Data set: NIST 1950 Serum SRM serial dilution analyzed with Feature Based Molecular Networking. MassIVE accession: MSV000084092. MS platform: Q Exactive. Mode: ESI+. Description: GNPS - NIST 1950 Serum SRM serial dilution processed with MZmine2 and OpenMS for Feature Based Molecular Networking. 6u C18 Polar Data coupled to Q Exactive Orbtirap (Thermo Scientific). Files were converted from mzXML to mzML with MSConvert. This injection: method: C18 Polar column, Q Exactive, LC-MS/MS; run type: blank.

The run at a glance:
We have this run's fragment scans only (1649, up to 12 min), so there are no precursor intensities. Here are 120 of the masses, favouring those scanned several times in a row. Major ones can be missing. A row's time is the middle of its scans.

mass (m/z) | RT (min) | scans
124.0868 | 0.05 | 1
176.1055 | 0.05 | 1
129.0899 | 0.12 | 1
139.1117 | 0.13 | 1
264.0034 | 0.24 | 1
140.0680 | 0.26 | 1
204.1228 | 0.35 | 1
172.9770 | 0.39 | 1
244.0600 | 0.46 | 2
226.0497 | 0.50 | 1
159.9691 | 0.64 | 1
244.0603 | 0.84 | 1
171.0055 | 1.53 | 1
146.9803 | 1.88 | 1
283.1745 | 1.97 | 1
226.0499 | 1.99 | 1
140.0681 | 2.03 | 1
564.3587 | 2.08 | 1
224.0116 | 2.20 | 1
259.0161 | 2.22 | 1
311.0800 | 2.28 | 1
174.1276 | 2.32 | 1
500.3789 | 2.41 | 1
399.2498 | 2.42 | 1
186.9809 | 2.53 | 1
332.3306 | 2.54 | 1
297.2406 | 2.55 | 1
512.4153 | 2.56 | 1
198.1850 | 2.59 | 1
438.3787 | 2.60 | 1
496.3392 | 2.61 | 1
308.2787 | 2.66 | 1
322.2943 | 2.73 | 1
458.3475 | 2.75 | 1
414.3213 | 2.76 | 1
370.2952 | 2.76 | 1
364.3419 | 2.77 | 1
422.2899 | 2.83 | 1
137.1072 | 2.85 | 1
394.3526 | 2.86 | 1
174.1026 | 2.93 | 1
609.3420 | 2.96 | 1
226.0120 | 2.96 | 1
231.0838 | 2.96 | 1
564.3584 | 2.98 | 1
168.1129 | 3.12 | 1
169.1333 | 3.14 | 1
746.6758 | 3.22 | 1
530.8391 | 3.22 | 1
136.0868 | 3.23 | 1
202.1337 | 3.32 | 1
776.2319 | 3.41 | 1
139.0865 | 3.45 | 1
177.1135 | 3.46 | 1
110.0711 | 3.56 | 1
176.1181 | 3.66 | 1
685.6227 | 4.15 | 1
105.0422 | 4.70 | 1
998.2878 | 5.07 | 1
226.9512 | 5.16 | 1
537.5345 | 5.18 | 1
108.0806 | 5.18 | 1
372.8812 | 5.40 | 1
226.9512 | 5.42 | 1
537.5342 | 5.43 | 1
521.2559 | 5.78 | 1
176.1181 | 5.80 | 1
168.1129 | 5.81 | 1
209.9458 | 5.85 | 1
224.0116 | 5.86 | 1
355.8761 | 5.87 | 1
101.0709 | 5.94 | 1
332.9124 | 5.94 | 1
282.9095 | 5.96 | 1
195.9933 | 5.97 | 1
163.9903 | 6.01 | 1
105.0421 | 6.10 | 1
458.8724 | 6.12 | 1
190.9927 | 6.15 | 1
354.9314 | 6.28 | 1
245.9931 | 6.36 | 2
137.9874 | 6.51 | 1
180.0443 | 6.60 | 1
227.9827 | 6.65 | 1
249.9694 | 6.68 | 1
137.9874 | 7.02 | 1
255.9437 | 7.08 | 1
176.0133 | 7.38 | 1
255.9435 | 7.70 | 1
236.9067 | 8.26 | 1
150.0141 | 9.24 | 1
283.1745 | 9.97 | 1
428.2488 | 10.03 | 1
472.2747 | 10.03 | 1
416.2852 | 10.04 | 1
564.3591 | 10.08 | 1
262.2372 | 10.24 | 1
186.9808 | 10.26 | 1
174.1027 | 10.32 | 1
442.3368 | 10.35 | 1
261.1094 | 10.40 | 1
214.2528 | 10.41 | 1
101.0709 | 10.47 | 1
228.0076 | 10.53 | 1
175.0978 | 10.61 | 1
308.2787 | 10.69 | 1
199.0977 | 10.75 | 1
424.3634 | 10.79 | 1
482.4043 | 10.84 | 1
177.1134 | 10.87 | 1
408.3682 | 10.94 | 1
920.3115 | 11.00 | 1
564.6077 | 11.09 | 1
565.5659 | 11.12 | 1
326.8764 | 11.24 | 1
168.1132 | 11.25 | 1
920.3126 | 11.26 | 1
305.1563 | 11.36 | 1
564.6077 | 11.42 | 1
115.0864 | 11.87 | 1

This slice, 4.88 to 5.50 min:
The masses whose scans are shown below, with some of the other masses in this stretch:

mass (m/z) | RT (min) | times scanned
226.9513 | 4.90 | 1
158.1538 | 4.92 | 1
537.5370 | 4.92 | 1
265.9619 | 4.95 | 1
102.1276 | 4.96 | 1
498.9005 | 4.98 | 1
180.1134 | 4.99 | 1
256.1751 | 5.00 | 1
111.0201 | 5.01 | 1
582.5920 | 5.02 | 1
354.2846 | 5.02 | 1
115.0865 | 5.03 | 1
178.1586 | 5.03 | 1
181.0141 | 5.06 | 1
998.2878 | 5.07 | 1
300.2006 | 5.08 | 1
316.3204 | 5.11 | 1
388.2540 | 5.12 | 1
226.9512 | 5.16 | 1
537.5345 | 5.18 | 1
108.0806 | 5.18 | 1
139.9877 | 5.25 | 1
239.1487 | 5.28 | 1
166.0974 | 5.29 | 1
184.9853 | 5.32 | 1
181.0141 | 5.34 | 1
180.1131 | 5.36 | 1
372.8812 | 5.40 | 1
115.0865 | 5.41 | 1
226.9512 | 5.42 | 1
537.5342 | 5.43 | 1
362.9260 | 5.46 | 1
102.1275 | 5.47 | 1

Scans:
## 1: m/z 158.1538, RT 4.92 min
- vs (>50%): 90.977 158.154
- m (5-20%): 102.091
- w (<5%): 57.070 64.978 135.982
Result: Losses from the precursor: C4H8 to 102.091. Peaks explained: 102.091 C5H12NO+, 57.070 C4H9+. C9H20NO+; most likely C9H19NO as [M+H]+. No structure assigned. Some main peaks are unassigned, so the spectrum may be mixed.

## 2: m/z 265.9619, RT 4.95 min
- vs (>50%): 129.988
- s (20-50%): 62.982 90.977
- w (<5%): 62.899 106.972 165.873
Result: Likely inorganic or metal-containing ion. Confidence 0.80.

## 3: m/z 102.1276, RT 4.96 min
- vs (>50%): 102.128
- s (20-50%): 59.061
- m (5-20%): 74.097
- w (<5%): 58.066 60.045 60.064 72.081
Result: Losses from the precursor: C2H4 to 74.097. C6H16N+; most likely C6H15N as [M+H]+. No structure assigned.

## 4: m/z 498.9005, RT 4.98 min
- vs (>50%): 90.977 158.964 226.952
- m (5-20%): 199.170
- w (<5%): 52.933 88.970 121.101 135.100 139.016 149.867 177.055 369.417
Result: Likely salt cluster ion. Confidence 0.96.

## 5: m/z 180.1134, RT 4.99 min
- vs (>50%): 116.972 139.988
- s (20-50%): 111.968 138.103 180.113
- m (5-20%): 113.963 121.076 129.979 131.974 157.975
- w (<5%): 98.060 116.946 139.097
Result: Losses from the precursor: C2H2O to 138.103. No confident formula. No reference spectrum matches.

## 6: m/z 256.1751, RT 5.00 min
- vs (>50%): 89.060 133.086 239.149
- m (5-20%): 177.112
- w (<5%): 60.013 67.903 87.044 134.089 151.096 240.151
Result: Losses from the precursor: NH3 to 239.149. Assigned ions: 239.149 C10H23O6+, 89.060 C4H9O2+. [M+NH4]+ of C10H22O6; best candidate, uncertain: pentaethylene glycol, OCCOCCOCCOCCOCCO. Confidence 0.61.
Chance of each structure for C10H22O6 [M+NH4]+:
- pentaethylene glycol, OCCOCCOCCOCCOCCO, p=0.61
- other, p=0.39

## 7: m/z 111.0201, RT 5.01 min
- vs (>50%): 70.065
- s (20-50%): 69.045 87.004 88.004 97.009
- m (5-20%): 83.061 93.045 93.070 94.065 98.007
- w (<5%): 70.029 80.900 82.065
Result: No confident formula. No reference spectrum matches.

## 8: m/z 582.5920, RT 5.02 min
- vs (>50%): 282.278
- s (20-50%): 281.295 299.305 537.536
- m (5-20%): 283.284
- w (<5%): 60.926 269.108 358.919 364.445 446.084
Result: Losses from the precursor: C2H7N to 537.536. Assigned product ions: 537.536 C34H69N2O2+, 299.305 C18H39N2O+, 282.278 C18H36NO+, 281.295 C18H37N2+. [M+NH4]+ of C36H72N2O2; a weak lead is N-[2-(hexadecanoylamino)ethyl]octadecanamide, CCCCCCCCCCCCCCCCCC(=O)NCCNC(=O)CCCCCCCCCCCCCCC or something close to it. Confidence 0.64.

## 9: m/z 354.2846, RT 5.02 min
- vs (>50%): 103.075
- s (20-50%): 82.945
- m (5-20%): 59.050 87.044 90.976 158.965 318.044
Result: Assigned product ions: 103.075 C5H11O2+, 87.044 C4H7O2+, 59.050 C3H7O+. [M+NH4]+ of C17H36O6; best candidate, uncertain: CCCCOCCOCCOCOCCOCCOCCCC. Confidence 0.60.
Chance of each structure for C17H36O6 [M+NH4]+:
- CCCCOCCOCCOCOCCOCCOCCCC, p=0.60
- other, p=0.40

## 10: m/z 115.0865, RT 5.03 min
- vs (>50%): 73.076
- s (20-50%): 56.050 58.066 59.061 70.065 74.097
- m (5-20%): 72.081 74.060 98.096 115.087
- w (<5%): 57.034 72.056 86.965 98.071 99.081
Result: Assigned ions: 74.060 C3H8NO+, 73.076 C3H9N2+, 70.065 C4H8N+, 59.061 C2H7N2+, 58.066 C3H8N+, 56.050 C3H6N+. C5H11N2O+; most likely C5H10N2O as [M+H]+. No structure assigned. Confidence 0.95.

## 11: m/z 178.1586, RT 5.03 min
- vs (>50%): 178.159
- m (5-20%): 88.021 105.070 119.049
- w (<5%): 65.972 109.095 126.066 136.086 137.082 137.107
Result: Tentative composition C12H20N+.

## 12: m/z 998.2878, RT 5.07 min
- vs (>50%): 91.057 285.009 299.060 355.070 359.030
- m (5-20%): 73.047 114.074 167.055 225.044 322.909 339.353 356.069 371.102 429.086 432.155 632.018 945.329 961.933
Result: Likely siloxane background ion. Confidence 0.95.

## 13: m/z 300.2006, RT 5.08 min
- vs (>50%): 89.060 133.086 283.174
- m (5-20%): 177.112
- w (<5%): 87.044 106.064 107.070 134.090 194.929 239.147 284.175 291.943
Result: Losses from the precursor: NH3 to 283.174. Peaks explained: 283.174 C12H27O7+, 133.086 C6H13O3+, 89.060 C4H9O2+. [M+NH4]+ of C12H26O7; best candidate, uncertain: Hexaethylene glycol, OCCOCCOCCOCCOCCOCCO. Confidence 0.60.
Chance of each structure for C12H26O7 [M+NH4]+:
- Hexaethylene glycol, OCCOCCOCCOCCOCCOCCO, p=0.60
- other, p=0.40

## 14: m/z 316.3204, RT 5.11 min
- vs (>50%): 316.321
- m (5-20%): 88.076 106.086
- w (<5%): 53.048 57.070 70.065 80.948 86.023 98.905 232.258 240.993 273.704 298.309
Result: Assigned product ions: 298.309 C19H40NO+, 57.070 C4H9+. Composition C19H42NO2+; not identified further. Confidence 1.00.

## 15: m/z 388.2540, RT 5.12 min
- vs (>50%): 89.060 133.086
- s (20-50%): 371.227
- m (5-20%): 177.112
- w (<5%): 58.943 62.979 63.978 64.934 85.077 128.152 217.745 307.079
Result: Losses from the precursor: NH3 to 371.227. Assigned ions: 371.227 C16H35O9+, 177.112 C8H17O4+, 133.086 C6H13O3+, 89.060 C4H9O2+. [M+NH4]+ of C16H34O9; best candidate, uncertain: Octaethylene glycol, OCCOCCOCCOCCOCCOCCOCCOCCO. Confidence 0.62.
Chance of each structure for C16H34O9 [M+NH4]+:
- Octaethylene glycol, OCCOCCOCCOCCOCCOCCOCCOCCO, p=0.62
- other, p=0.38

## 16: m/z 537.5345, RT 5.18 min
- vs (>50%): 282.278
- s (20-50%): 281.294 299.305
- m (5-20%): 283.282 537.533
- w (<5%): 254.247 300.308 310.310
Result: Fragments: 282.278 C18H36NO+, 281.294 C18H37N2+. [M+H]+ of C34H68N2O2; a weak lead is N-[2-(hexadecanoylamino)ethyl]hexadecanamide, CCCCCCCCCCCCCCCC(=O)NCCNC(=O)CCCCCCCCCCCCCCC or something close to it. Confidence 0.68. Likely class: Fatty Acyls.

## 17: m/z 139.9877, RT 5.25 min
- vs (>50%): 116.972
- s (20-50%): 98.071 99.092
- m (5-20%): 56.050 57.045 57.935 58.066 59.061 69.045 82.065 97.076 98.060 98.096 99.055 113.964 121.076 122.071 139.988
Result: Reads as nickel adduct ion (NiC4H6N2+). Confidence 0.60.

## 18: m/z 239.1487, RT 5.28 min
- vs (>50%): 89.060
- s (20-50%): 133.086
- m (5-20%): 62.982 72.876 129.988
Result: Assigned product ions: 133.086 C6H13O3+, 89.060 C4H9O2+. [M+H]+ of C10H22O6; best candidate, uncertain: pentaethylene glycol, OCCOCCOCCOCCOCCO. Confidence 0.65. Likely class: Organooxygen compounds.
Chance of each structure for C10H22O6 [M+H]+:
- pentaethylene glycol, OCCOCCOCCOCCOCCO, p=0.65
- other, p=0.35

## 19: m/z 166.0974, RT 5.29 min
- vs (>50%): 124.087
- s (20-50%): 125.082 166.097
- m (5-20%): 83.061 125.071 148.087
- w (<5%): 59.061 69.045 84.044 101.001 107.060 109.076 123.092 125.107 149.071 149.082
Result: Losses from the precursor: H2O to 148.087, C2H2O to 124.087. Peaks explained: 148.087 C8H10N3+, 125.071 C6H9N2O+, 124.087 C6H10N3+, 83.061 C4H7N2+. C8H12N3O+; most likely C8H11N3O as [M+H]+. No structure assigned. Confidence 0.89.
Chance of each structure for C8H11N3O [M+H]+:
- N-(2,5-dimethylpyrimidin-4-yl)acetamide, CC(=O)Nc1nc(C)ncc1C (in silico), p=0.09
- CC(=O)Nc1cnc(C)nc1C (in silico), p=0.04
- CC(=O)Nc1nc(C)cnc1C (in silico), p=0.04
- other, p=0.83

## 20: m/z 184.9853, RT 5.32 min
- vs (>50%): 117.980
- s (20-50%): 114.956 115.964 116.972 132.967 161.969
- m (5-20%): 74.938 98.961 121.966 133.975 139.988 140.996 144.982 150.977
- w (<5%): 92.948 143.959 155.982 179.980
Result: Likely inorganic or metal-containing ion. Confidence 0.80.

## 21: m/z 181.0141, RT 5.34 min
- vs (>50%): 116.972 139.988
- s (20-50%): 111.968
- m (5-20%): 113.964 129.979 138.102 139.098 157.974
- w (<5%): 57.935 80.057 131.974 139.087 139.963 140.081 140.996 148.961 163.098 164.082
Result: Likely inorganic or metal-containing ion. Confidence 0.80.

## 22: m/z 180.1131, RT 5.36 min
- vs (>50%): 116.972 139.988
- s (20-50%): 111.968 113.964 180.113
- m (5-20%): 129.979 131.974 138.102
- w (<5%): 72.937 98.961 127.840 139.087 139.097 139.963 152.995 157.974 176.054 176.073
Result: Losses from the precursor: C2H2O to 138.102. Tentative composition C9H14N3O+. The call may need more than this one scan. Some main peaks are unassigned, so the spectrum may be mixed.

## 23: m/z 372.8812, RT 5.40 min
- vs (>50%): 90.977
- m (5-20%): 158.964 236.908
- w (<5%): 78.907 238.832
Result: Likely inorganic or metal-containing ion. Confidence 0.80.

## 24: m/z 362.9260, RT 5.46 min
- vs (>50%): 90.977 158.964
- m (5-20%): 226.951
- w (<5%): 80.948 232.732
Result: Likely salt cluster ion. Confidence 0.94.

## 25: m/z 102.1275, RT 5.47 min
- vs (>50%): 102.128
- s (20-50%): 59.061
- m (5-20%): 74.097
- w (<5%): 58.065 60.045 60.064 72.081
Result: Losses from the precursor: C2H4 to 74.097. Fragments: 74.097 C4H12N+, 58.065 C3H8N+. C6H16N+; most likely C6H15N as [M+H]+. No structure assigned.

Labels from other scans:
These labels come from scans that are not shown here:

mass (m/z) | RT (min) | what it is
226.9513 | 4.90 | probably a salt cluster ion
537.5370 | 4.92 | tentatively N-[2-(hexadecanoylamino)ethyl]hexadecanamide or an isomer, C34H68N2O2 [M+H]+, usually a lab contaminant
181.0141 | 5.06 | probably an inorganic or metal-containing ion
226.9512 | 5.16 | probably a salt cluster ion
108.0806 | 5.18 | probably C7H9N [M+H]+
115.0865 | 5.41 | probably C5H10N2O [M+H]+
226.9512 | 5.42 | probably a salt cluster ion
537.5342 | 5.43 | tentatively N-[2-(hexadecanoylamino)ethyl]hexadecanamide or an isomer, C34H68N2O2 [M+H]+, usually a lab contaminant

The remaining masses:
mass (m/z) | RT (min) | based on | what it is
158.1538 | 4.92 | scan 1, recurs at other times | probably C9H19NO [M+H]+ (the spectrum may be mixed) (perhaps background, or a peak's tail)
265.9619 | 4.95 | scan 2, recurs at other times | probably an inorganic or metal-containing ion (perhaps background, or a peak's tail)
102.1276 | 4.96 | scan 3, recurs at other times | probably C6H15N [M+H]+ (perhaps background, or a peak's tail)
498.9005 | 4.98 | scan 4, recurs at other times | probably a salt cluster ion (perhaps background, or a peak's tail)
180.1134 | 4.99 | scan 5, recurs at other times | not assigned (perhaps background, or a peak's tail)
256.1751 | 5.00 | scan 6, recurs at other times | tentatively pentaethylene glycol, C10H22O6 [M+NH4]+, usually a lab contaminant (perhaps background, or a peak's tail)
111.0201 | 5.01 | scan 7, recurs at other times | not assigned (perhaps background, or a peak's tail)
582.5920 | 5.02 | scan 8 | tentatively N-[2-(hexadecanoylamino)ethyl]octadecanamide or an isomer, C36H72N2O2 [M+NH4]+, usually a lab contaminant
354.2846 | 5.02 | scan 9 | tentatively CCCCOCCOCCOCOCCOCCOCCCC, C17H36O6 [M+NH4]+, usually a lab contaminant
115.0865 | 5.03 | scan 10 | probably C5H10N2O [M+H]+
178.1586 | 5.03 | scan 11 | tentatively C12H20N+
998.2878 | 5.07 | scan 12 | probably a siloxane background ion
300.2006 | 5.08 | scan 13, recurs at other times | tentatively Hexaethylene glycol, C12H26O7 [M+NH4]+, usually a lab contaminant (perhaps background, or a peak's tail)
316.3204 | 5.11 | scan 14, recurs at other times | C19H42NO2+ (perhaps background, or a peak's tail)
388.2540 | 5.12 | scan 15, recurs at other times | tentatively Octaethylene glycol, C16H34O9 [M+NH4]+, usually a lab contaminant (perhaps background, or a peak's tail)
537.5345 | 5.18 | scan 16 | tentatively N-[2-(hexadecanoylamino)ethyl]hexadecanamide or an isomer, C34H68N2O2 [M+H]+, usually a lab contaminant
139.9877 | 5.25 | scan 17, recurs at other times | probably a nickel adduct ion (perhaps background, or a peak's tail)
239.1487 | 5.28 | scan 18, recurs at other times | tentatively pentaethylene glycol, C10H22O6 [M+H]+, usually a lab contaminant (perhaps background, or a peak's tail)
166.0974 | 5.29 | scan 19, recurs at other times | probably C8H11N3O [M+H]+ (perhaps background, or a peak's tail)
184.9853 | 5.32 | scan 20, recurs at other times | probably an inorganic or metal-containing ion (perhaps background, or a peak's tail)
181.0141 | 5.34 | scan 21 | probably an inorganic or metal-containing ion
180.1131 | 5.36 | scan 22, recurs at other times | tentatively C9H14N3O+ (the spectrum may be mixed) (perhaps background, or a peak's tail)
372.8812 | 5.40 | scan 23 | probably an inorganic or metal-containing ion
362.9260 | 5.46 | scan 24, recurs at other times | probably a salt cluster ion (perhaps background, or a peak's tail)
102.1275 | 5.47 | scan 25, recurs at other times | probably C6H15N [M+H]+ (perhaps background, or a peak's tail)